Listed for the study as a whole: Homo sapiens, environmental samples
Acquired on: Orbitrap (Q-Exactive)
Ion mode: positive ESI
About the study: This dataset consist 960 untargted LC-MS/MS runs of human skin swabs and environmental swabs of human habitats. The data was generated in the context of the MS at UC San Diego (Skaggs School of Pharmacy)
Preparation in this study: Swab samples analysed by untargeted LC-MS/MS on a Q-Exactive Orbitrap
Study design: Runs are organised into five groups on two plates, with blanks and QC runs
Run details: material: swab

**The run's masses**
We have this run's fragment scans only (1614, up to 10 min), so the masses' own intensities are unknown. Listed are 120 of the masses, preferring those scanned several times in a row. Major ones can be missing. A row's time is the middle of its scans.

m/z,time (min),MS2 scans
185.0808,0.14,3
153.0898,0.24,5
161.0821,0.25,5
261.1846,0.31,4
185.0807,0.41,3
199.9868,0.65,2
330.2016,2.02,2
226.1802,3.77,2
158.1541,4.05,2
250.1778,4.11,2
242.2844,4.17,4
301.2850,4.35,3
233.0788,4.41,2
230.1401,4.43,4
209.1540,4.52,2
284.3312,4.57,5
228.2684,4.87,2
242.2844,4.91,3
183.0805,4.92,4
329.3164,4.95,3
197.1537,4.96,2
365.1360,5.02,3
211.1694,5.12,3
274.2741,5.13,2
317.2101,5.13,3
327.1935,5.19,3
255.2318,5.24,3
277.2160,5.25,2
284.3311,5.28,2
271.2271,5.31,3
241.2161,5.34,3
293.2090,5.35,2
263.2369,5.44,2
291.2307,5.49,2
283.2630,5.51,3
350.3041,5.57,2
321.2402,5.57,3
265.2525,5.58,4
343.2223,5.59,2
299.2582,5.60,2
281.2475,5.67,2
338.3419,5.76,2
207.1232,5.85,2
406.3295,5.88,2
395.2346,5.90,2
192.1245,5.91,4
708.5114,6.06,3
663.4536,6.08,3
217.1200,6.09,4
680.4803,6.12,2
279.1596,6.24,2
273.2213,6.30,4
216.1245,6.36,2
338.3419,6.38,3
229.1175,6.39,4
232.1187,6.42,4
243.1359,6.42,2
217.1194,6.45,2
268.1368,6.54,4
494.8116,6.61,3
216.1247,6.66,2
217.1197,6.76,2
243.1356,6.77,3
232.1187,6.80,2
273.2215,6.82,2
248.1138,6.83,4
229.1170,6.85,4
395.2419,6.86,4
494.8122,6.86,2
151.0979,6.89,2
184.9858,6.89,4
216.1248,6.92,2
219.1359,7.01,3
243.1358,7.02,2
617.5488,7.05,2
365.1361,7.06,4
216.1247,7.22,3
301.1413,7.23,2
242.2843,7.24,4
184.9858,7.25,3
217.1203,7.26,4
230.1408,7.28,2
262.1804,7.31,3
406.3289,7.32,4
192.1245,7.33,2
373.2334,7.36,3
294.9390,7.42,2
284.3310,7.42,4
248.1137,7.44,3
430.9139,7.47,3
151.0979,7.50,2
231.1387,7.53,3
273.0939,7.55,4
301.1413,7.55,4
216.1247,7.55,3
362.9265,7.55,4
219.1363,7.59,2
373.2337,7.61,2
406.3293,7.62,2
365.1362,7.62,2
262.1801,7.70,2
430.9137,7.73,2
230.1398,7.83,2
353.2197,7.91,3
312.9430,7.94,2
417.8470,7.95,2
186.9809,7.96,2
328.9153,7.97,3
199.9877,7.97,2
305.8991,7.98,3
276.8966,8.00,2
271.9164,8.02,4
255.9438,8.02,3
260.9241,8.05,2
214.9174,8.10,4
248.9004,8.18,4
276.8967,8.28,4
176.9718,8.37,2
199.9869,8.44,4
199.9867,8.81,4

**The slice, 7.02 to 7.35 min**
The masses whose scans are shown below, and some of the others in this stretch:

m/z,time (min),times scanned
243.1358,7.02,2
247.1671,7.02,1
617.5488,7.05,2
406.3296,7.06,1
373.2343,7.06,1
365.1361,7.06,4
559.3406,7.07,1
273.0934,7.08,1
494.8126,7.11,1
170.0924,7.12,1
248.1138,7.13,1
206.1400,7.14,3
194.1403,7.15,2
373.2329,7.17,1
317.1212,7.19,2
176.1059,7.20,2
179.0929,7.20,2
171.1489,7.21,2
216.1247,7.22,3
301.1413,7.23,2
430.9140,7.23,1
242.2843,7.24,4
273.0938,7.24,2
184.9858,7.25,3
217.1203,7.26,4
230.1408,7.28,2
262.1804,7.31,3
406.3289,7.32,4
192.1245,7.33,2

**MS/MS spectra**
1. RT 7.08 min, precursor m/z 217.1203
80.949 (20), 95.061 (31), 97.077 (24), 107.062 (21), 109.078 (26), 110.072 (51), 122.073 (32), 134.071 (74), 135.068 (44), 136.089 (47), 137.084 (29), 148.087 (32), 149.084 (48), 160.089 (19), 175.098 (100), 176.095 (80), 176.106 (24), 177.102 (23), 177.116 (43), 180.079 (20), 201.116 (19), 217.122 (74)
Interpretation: Fragments with one fitting formula: 134.071 C7H8N3+, 110.072 C5H8N3+, 95.061 C5H7N2+.

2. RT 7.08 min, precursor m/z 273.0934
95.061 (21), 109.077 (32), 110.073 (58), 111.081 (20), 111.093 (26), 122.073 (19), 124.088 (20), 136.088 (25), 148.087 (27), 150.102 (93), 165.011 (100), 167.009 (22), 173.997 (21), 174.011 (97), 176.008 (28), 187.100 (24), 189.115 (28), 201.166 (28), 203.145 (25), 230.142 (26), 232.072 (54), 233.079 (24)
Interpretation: Fragments with one fitting formula: 111.081 C7H11O+, 95.061 C5H7N2+.

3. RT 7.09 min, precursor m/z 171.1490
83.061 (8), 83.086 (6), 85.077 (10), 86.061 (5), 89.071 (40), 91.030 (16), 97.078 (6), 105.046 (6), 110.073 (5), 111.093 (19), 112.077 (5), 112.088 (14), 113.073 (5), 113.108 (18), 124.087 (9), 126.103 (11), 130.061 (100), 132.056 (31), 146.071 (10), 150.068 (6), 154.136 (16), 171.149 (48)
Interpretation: Ion formula probably C9H19N2O+. A better scan would help confirm this. Some main peaks are unassigned, so the spectrum may be mixed.

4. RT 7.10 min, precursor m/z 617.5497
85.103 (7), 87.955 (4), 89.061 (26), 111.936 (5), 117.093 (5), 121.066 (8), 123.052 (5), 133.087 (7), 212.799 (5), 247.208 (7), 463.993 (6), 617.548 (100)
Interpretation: Fragments with one fitting formula: 133.087 C6H13O3+, 121.066 C8H9O+.

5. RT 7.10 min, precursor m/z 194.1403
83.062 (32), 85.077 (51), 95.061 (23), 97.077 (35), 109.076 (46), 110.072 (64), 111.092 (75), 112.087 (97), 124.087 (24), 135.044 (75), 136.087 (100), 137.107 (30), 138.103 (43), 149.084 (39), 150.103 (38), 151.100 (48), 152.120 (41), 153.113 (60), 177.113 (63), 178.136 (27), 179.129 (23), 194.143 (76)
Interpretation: Mass differences fit NH3 to 177.113, C2H7N to 149.084. Tentative formulas, best first: C9H16N5+ 0.63. The first would be C9H15N5 as [M+H]+. If C9H16N5+: peaks explained: 136.087 C7H10N3+, 112.087 C5H10N3+, 111.092 C6H11N2+, 110.072 C5H8N3+.

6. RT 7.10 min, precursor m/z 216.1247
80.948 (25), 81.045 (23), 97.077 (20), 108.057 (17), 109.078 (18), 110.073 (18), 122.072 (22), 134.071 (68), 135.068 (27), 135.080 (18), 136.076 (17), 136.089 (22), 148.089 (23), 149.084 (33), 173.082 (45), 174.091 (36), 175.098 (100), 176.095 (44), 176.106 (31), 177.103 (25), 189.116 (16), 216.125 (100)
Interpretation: Mass differences fit HCN to 189.116. Ion formula C11H14N5+; adduct and structure open. A better scan would help confirm this. Confidence 0.98.

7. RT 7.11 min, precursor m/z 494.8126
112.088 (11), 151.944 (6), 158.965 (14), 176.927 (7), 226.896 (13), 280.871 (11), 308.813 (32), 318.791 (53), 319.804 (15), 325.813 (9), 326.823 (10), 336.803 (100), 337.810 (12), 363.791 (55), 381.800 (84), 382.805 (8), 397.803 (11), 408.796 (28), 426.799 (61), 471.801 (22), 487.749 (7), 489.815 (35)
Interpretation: Likely inorganic or metal-containing ion. Confidence 0.80.

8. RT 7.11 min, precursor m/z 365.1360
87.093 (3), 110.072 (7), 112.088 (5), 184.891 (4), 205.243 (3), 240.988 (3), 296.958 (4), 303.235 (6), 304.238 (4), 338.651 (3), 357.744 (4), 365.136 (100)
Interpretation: Ion formula probably C20H22NaO5+. A better scan would help confirm this.

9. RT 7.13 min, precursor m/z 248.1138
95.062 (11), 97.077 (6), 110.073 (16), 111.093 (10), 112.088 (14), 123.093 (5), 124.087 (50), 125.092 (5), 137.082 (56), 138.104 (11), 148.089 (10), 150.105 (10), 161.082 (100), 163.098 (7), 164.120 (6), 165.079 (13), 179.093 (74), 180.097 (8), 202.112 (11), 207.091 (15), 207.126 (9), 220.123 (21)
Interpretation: Peaks explained: 179.093 C8H11N4O+, 161.082 C8H9N4+, 137.082 C6H9N4+, 124.087 C6H10N3+, 112.088 C5H10N3+, 111.093 C6H11N2+. Ion formula probably C11H14N5O2+. Confidence 0.61.

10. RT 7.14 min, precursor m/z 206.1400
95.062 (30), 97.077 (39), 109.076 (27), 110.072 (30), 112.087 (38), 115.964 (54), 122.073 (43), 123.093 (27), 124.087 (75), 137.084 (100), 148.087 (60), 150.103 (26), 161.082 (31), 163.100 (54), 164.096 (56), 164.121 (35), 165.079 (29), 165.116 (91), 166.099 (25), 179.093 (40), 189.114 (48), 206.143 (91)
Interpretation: Mass differences fit NH3 to 189.114, C2H7N to 161.082. Fragments with one fitting formula: 124.087 C6H10N3+, 112.087 C5H10N3+, 110.072 C5H8N3+, 109.076 C6H9N2+, 97.077 C5H9N2+.

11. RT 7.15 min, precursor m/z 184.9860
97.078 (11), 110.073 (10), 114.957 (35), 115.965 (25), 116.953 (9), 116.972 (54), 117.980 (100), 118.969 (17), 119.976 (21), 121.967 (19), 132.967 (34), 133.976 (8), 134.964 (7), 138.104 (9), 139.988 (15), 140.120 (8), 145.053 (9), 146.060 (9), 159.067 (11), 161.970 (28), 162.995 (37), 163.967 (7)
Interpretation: Likely inorganic or metal-containing ion. Confidence 0.80.

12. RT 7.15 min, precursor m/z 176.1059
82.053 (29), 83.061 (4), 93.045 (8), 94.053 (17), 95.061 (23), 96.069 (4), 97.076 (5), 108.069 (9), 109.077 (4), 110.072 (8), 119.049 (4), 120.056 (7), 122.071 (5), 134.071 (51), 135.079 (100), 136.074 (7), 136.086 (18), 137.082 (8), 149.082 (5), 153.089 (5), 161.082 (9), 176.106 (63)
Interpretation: Fragments with one fitting formula: 134.071 C7H8N3+, 122.071 C6H8N3+, 120.056 C6H6N3+, 110.072 C5H8N3+.

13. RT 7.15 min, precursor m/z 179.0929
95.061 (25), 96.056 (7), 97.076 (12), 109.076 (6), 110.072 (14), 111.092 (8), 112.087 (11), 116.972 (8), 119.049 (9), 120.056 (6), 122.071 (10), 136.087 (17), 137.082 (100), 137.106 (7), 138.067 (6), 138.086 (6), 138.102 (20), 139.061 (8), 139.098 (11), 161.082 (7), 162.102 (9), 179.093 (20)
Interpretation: Mass differences fit C2H2O to 137.082, HNCO to 136.087. Fragment formulas: 137.082 C6H9N4+, 136.087 C7H10N3+, 110.072 C5H8N3+, 95.061 C5H7N2+. Likely formula C8H10N4O ([M+H]+, ion C8H11N4O+). Confidence 0.83.

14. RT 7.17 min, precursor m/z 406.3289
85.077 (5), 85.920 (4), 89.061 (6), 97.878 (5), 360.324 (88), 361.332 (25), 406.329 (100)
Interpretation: Ion formula probably C23H45NNaO3+. A better scan would help confirm this. Confidence 0.80.

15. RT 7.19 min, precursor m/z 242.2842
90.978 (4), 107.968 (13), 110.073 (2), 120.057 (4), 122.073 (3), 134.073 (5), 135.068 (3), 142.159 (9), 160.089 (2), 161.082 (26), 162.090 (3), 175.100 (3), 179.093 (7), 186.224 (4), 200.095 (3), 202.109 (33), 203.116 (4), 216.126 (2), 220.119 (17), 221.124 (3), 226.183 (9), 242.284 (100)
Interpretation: Ion formula probably C16H36N+.

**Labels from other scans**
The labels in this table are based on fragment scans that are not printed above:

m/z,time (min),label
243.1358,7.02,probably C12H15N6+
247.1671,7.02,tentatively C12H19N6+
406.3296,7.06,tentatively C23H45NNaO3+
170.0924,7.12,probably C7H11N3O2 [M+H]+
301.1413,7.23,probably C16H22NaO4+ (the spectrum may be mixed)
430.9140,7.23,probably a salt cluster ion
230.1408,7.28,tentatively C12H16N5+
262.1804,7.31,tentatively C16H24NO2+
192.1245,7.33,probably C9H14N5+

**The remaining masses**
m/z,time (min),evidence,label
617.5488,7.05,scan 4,no label
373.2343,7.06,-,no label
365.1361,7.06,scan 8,tentatively C20H22NaO5+
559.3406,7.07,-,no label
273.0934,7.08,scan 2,no label
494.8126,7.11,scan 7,probably an inorganic or metal-containing ion
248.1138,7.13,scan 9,tentatively C11H14N5O2+
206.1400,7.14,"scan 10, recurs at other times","no label (perhaps background, or a peak's tail)"
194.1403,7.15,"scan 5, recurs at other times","no label (perhaps background, or a peak's tail)"
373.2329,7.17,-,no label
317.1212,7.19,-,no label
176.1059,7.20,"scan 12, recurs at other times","no label (perhaps background, or a peak's tail)"
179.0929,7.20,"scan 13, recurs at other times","probably C8H10N4O [M+H]+ (perhaps background, or a peak's tail)"
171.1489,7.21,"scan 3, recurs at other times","tentatively C9H19N2O+ (the spectrum may be mixed) (perhaps background, or a peak's tail)"
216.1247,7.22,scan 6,probably C11H14N5+
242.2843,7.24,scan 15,tentatively C16H36N+
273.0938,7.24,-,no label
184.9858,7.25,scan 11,probably an inorganic or metal-containing ion
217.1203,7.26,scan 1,no label
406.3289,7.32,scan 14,tentatively C23H45NNaO3+